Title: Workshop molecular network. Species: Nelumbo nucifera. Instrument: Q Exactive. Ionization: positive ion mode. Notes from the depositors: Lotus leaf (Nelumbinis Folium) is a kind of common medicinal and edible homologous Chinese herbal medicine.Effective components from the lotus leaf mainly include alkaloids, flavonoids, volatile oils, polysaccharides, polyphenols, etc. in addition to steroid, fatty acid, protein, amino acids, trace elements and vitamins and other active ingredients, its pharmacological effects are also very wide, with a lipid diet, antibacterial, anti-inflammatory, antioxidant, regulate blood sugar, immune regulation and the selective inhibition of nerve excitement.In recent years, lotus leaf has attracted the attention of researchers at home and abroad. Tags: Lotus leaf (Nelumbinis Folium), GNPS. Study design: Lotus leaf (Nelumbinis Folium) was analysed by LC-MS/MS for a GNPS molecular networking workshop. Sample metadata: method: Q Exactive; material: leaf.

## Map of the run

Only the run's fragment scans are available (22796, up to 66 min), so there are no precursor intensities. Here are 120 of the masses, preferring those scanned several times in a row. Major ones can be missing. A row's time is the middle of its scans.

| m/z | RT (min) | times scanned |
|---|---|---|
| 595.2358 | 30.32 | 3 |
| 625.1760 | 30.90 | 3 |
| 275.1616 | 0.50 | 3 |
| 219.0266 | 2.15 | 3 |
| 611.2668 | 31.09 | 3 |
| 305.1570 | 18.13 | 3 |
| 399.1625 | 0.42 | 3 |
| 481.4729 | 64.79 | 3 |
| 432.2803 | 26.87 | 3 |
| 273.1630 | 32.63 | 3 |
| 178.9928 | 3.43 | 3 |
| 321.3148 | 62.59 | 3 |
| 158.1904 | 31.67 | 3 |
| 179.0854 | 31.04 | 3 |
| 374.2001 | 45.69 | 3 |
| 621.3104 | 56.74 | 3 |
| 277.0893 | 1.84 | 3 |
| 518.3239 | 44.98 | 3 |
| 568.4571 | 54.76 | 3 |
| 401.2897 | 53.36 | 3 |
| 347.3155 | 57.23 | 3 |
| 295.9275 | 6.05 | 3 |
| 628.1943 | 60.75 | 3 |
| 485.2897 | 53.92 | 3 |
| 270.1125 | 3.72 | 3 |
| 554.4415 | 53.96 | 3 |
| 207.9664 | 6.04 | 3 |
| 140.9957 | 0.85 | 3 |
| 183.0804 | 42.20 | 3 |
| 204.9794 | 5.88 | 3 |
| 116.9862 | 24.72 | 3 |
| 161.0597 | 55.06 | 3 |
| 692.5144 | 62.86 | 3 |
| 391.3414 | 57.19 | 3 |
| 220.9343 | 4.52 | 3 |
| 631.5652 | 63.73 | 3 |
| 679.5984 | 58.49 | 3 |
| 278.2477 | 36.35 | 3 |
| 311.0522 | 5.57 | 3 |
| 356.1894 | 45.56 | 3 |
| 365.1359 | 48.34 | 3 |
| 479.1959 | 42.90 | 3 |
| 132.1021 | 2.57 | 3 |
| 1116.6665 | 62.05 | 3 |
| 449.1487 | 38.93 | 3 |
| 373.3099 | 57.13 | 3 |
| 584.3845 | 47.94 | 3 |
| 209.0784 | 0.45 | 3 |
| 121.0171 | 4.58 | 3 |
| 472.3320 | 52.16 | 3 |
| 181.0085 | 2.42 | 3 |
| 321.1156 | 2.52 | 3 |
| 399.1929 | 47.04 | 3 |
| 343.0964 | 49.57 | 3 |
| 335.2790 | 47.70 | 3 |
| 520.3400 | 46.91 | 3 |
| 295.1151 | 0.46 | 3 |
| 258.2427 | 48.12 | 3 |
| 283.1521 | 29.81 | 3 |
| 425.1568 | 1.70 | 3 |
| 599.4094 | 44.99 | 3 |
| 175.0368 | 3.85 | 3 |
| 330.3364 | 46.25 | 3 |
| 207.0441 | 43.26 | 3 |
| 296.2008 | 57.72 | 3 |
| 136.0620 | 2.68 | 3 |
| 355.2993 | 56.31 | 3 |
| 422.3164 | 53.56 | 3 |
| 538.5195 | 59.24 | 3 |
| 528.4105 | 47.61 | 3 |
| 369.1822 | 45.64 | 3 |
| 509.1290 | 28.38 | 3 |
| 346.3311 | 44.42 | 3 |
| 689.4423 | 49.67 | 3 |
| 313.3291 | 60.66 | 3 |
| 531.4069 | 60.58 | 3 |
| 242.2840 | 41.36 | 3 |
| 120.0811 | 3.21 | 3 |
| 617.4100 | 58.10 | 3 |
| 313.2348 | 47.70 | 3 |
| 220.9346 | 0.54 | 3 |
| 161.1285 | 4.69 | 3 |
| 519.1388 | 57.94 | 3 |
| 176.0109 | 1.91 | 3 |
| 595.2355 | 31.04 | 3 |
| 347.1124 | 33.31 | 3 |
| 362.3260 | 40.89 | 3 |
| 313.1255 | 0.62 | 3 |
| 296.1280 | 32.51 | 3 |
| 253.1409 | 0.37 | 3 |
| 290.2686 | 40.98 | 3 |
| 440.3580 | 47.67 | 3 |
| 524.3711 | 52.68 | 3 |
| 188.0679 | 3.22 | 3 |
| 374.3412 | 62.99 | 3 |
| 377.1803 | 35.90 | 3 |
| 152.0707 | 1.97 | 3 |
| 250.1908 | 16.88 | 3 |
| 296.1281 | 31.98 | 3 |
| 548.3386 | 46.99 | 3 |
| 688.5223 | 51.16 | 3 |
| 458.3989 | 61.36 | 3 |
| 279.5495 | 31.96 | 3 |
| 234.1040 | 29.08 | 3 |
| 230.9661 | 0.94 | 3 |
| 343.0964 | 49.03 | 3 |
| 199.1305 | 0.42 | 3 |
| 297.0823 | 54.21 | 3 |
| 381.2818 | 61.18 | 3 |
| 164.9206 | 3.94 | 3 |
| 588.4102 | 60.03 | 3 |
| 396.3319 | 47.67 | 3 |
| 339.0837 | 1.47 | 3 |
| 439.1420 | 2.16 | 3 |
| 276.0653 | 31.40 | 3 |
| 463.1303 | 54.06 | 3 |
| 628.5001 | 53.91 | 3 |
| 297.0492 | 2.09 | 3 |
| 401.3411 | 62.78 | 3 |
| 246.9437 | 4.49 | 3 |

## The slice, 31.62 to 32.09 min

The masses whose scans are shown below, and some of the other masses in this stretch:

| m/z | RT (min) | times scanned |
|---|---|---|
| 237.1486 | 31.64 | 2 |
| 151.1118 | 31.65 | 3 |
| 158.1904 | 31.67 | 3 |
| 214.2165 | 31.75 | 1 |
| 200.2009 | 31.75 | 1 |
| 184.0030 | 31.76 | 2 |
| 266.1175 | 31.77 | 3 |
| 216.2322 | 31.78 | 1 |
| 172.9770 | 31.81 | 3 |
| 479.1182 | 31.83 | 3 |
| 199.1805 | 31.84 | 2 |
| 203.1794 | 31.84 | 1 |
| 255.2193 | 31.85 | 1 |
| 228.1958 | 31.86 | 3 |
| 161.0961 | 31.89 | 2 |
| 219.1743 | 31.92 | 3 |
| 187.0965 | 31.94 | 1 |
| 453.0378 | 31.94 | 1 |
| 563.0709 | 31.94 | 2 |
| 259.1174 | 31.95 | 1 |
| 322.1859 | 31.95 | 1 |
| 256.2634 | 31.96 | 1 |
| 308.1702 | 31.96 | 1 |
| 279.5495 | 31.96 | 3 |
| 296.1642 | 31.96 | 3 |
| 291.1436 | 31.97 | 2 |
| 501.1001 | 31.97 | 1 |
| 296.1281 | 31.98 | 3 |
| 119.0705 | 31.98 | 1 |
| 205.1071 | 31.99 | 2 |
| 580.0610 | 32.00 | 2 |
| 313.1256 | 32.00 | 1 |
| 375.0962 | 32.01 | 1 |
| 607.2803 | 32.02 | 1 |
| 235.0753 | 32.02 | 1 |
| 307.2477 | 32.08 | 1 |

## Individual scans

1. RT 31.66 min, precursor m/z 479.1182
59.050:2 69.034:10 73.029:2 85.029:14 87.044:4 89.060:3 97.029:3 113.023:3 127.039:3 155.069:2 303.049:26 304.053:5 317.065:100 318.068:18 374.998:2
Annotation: Composition C22H23O12+; not identified further. Confidence 1.00. Likely class: Flavonoids.
Peak assignments: 69.034 C4H5O+; 85.029 C4H5O2+; 87.044 C4H7O2+; 317.065 C16H13O7+

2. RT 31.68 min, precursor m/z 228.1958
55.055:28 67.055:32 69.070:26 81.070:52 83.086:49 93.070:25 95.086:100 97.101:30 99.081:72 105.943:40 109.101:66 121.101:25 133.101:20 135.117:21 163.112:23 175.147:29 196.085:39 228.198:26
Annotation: Composition C13H26NO2+; not identified further. Confidence 1.00.
Peak assignments: 55.055 C4H7+; 67.055 C5H7+; 69.070 C5H9+; 81.070 C6H9+; 83.086 C6H11+; 93.070 C7H9+; 95.086 C7H11+; 97.101 C7H13+; 99.081 C6H11O+; 109.101 C8H13+; 121.101 C9H13+; 133.101 C10H13+; 135.117 C10H15+; 175.147 C13H19+; 228.198 precursor

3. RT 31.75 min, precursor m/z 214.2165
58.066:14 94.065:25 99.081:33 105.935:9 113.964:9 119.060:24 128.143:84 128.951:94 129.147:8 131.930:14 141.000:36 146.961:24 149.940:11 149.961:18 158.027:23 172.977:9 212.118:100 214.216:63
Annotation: Best ion formula, uncertain: C13H28NO+. Some main peaks are unassigned, so the spectrum may be mixed.

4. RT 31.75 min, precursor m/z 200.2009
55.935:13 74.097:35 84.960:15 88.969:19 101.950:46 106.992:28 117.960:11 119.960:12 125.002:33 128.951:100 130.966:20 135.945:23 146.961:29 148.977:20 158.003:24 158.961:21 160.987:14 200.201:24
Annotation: C12H26NO+; most likely C12H25NO as [M+H]+. No structure assigned. Some main peaks are unassigned, so the spectrum may be mixed.

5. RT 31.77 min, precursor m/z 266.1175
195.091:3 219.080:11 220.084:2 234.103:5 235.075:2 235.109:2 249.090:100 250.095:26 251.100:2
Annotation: Composition C17H16NO2+; not identified further. Confidence 0.99.
Peak assignments: 219.080 C16H11O+; 249.090 C17H13O2+

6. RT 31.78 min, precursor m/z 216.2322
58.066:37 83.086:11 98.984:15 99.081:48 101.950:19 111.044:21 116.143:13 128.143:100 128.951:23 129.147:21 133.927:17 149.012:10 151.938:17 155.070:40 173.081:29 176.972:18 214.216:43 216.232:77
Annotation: C13H30NO+; most likely C13H29NO as [M+H]+. No structure assigned.

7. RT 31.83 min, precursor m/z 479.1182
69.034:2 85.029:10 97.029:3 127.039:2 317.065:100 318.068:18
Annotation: Composition C22H23O12+; not identified further.

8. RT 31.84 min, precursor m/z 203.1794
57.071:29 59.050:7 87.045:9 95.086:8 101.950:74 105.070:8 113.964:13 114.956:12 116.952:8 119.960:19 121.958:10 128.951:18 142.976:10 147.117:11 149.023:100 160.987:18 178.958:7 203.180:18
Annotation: Best ion formula, uncertain: C15H23+. Some main peaks are unassigned, so the spectrum may be mixed.

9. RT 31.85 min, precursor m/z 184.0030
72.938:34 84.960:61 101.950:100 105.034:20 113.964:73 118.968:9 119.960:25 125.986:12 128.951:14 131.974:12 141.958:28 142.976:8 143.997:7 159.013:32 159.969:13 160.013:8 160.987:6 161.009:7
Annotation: Likely inorganic or metal-containing ion. Confidence 0.80.

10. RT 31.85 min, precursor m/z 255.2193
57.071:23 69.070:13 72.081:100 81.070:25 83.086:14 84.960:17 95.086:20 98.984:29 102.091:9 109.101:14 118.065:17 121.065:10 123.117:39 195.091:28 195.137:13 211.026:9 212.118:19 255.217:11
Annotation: Fragments with one fitting formula: 102.091 C5H12NO+, 72.081 C4H10N+. Formula: undetermined. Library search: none.

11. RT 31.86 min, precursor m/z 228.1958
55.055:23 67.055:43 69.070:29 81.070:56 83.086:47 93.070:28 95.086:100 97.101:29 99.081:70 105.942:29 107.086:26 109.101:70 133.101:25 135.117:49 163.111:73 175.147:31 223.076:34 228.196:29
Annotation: Composition C13H26NO2+; not identified further. Confidence 1.00.
Peak assignments: 55.055 C4H7+; 67.055 C5H7+; 69.070 C5H9+; 81.070 C6H9+; 83.086 C6H11+; 93.070 C7H9+; 95.086 C7H11+; 97.101 C7H13+; 99.081 C6H11O+; 107.086 C8H11+; 109.101 C8H13+; 133.101 C10H13+; 135.117 C10H15+; 228.196 precursor

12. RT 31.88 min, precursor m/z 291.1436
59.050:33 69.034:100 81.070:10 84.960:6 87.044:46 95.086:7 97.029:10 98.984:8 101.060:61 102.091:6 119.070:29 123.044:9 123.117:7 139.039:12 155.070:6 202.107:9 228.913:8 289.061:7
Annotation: C13H23O7+; most likely C13H22O7 as [M+H]+. No structure assigned. Confidence 0.92. Likely class: Carboxylic acids and derivatives.
Peak assignments: 59.050 C3H7O+; 69.034 C4H5O+; 81.070 C6H9+; 87.044 C4H7O2+; 95.086 C7H11+; 97.029 C5H5O2+; 101.060 C5H9O2+; 119.070 C5H11O3+; 123.044 C7H7O2+; 123.117 C9H15+; 139.039 C7H7O3+; 155.070 C8H11O3+
Candidates for C13H22O7 [M+H]+, with the chance of each: 31% COC(=O)CC(C)OC(=O)CC(C)OC(=O)CC(C)O; 4% 3-[3-(4-hydroxybutanoyloxy)pentanoyloxy]butanoic acid, CCC(CC(=O)OC(C)CC(=O)O)OC(=O)CCCO; 65% not listed

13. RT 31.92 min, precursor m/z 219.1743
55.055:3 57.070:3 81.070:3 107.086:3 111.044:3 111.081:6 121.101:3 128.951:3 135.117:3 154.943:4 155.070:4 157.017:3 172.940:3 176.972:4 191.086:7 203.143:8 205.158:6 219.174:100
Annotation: Composition C15H23O+; not identified further. Confidence 0.99.
Peak assignments: 55.055 C4H7+; 57.070 C4H9+; 81.070 C6H9+; 107.086 C8H11+; 111.081 C7H11O+; 121.101 C9H13+; 135.117 C10H15+; 203.143 C14H19O+; 205.158 C14H21O+; 219.174 precursor
Candidates for C15H22O [M+H]+, with the chance of each: 16% beta-Sinensal, C=CC(=C)CCC=C(C)CCC=C(C)C=O; 6% Nootkatone, C=C(C)C1CCC2=CC(=O)CC(C)C2(C)C1; 4% Solavetivone, C=C(C)C1CCC2(C1)C(C)=CC(=O)CC2C; 74% not listed

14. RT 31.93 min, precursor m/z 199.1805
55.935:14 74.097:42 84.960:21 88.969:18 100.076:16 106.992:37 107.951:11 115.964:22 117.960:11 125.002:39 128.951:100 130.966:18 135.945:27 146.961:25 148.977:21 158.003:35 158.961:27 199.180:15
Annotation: Best ion formula, uncertain: C11H23N2O+. This spectrum alone may not be enough to confirm it. Some main peaks are unassigned, so the spectrum may be mixed.

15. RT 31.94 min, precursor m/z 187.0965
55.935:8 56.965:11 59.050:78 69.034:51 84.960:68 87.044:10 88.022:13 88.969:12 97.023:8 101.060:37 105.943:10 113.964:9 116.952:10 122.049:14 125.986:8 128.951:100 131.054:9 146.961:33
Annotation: Best ion formula, uncertain: C9H15O4+. Some main peaks are unassigned, so the spectrum may be mixed.

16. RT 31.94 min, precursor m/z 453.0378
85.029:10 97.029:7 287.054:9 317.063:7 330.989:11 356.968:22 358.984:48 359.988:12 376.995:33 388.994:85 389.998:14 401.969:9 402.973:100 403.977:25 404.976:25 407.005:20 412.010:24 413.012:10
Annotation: Fragments with one fitting formula: 97.029 C5H5O2+, 85.029 C4H5O2+. Formula: undetermined. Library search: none.

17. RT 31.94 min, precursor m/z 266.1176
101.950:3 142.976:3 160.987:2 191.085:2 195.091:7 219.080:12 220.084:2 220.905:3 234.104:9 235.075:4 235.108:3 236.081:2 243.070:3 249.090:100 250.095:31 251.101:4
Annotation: Composition C17H16NO2+; not identified further. Confidence 0.99.
Peak assignments: 219.080 C16H11O+; 249.090 C17H13O2+

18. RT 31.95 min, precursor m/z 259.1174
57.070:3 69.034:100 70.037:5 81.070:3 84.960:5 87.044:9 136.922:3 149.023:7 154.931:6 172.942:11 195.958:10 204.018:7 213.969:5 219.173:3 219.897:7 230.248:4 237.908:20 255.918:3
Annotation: Fragments with one fitting formula: 87.044 C4H7O2+, 69.034 C4H5O+. Formula candidates: C12H19O6+, score 0.28. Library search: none.

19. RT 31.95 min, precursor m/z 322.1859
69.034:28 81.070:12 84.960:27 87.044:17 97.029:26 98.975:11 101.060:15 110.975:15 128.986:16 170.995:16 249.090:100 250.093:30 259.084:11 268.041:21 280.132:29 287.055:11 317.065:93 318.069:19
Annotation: Best ion formula, uncertain: C14H28NO7+. This spectrum alone may not be enough to confirm it. Some main peaks are unassigned, so the spectrum may be mixed.

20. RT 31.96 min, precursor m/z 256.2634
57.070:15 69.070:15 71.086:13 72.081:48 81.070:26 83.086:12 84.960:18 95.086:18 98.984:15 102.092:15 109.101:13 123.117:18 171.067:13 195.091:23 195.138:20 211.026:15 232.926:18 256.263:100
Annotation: C16H34NO+; most likely C16H33NO as [M+H]+. No structure assigned. Confidence 0.82.
Peak assignments: 57.070 C4H9+; 69.070 C5H9+; 71.086 C5H11+; 72.081 C4H10N+; 81.070 C6H9+; 83.086 C6H11+; 95.086 C7H11+; 102.092 C5H12NO+; 109.101 C8H13+; 123.117 C9H15+; 256.263 precursor

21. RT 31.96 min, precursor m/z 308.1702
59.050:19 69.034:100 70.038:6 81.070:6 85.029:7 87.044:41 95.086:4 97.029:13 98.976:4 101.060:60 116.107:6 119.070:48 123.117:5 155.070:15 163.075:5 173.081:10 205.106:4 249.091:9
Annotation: Elutes with scan 12, and the two masses fit one molecule, C13H22O7, as [M+H]+ there and [M+NH4]+ here. The ion is then C13H26NO7+.
Peak assignments: 59.050 C3H7O+; 69.034 C4H5O+; 81.070 C6H9+; 85.029 C4H5O2+; 87.044 C4H7O2+; 97.029 C5H5O2+; 101.060 C5H9O2+; 119.070 C5H11O3+; 123.117 C9H15+; 155.070 C8H11O3+; 163.075 C10H11O2+; 173.081 C8H13O4+
Candidates for C13H22O7 [M+NH4]+, with the chance of each: 27% COC(=O)CC(C)OC(=O)CC(C)OC(=O)CC(C)O; 73% not listed

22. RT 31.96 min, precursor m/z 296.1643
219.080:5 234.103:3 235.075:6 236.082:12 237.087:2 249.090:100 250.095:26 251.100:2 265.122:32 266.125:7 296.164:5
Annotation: Composition C19H22NO2+; not identified further. Some main peaks are unassigned, so the spectrum may be mixed.

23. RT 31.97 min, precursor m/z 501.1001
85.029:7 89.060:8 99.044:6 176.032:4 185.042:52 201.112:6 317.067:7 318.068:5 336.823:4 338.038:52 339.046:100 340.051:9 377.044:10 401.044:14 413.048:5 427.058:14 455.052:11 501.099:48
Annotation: Composition C22H22NaO12+; not identified further.

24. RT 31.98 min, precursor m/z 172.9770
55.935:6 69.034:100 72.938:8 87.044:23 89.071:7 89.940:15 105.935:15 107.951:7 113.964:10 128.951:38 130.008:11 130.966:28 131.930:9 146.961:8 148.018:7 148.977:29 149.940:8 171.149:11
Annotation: Likely inorganic or metal-containing ion. Confidence 0.80.

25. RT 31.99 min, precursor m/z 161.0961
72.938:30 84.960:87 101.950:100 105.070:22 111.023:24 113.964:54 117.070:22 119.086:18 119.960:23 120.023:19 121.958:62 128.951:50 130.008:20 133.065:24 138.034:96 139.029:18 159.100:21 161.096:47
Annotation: Composition C11H13O+; not identified further. May be an in-source fragment. Some main peaks are unassigned, so the spectrum may be mixed.

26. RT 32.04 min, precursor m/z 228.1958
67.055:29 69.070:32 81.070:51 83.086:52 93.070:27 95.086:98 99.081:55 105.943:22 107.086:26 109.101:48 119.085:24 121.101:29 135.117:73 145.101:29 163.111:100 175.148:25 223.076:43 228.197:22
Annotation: C13H26NO2+; most likely C13H22O2 as [M+NH4]+. No structure assigned. Confidence 0.92.
Peak assignments: 67.055 C5H7+; 69.070 C5H9+; 81.070 C6H9+; 83.086 C6H11+; 93.070 C7H9+; 95.086 C7H11+; 99.081 C6H11O+; 107.086 C8H11+; 109.101 C8H13+; 119.085 C9H11+; 121.101 C9H13+; 135.117 C10H15+; 175.148 C13H19+; 228.197 precursor

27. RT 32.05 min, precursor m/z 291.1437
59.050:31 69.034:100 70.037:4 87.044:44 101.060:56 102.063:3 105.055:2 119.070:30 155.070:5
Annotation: C13H23O7+; most likely C13H22O7 as [M+H]+. No structure assigned. Confidence 0.99. Likely class: Carboxylic acids and derivatives.
Peak assignments: 59.050 C3H7O+; 69.034 C4H5O+; 87.044 C4H7O2+; 101.060 C5H9O2+; 119.070 C5H11O3+; 155.070 C8H11O3+
Candidates for C13H22O7 [M+H]+, with the chance of each: 33% COC(=O)CC(C)OC(=O)CC(C)OC(=O)CC(C)O; 4% 3-[3-(4-hydroxybutanoyloxy)pentanoyloxy]butanoic acid, CCC(CC(=O)OC(C)CC(=O)O)OC(=O)CCCO; 63% not listed

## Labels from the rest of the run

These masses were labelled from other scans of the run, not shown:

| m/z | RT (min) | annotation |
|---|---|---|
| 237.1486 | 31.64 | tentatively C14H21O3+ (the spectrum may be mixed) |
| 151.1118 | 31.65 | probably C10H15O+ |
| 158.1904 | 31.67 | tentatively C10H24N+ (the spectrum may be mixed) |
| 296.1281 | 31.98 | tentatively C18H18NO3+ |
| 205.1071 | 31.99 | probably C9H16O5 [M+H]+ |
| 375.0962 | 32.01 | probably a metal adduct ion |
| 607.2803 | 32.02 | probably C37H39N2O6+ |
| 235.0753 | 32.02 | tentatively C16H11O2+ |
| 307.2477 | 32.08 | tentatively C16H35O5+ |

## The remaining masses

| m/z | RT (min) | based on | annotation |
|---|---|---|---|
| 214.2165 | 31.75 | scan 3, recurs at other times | tentatively C13H28NO+ (the spectrum may be mixed) (perhaps background, or a peak's tail) |
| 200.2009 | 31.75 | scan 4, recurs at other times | probably C12H25NO [M+H]+ (the spectrum may be mixed) (perhaps background, or a peak's tail) |
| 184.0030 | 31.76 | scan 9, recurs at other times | probably an inorganic or metal-containing ion (perhaps background, or a peak's tail) |
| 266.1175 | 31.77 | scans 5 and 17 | C17H16NO2+ |
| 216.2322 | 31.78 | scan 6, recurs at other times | probably C13H29NO [M+H]+ (perhaps background, or a peak's tail) |
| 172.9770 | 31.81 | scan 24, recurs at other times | probably an inorganic or metal-containing ion (perhaps background, or a peak's tail) |
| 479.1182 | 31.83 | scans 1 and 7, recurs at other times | C22H23O12+ (perhaps background, or a peak's tail) |
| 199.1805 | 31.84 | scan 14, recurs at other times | tentatively C11H23N2O+ (the spectrum may be mixed) (perhaps background, or a peak's tail) |
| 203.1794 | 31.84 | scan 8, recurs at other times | tentatively C15H23+ (the spectrum may be mixed) (perhaps background, or a peak's tail) |
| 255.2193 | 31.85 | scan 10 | no label |
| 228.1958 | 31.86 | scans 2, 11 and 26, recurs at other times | probably C13H22O2 [M+NH4]+ (perhaps background, or a peak's tail) |
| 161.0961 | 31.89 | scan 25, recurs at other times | probably C11H13O+ (the spectrum may be mixed) (perhaps background, or a peak's tail) |
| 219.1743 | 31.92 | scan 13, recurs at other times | C15H23O+ (perhaps background, or a peak's tail) |
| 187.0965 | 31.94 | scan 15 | tentatively C9H15O4+ (the spectrum may be mixed) |
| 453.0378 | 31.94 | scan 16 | no label |
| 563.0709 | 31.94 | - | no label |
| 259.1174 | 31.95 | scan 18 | no label |
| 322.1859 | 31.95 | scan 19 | tentatively C14H28NO7+ (the spectrum may be mixed) |
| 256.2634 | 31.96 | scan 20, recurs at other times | probably C16H33NO [M+H]+ (perhaps background, or a peak's tail) |
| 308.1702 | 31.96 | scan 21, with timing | probably [M+NH4]+ of the molecule that gives 291.1436 (C13H22O7) |
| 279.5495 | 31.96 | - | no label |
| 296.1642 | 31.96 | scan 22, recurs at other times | probably C19H22NO2+ (the spectrum may be mixed) (perhaps background, or a peak's tail) |
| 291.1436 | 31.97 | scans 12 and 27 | probably C13H22O7 [M+H]+ |
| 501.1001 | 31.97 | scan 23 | probably C22H22NaO12+ |
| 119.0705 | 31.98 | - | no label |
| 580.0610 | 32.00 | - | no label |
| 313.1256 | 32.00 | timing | probably [M+Na]+ of the molecule that gives 291.1436 (C13H22O7) |

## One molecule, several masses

- At 31.97 min, 3 masses probably come from one molecule, C13H22O7: 291.1436 [M+H]+, 313.1256 [M+Na]+ and 308.1702 [M+NH4]+.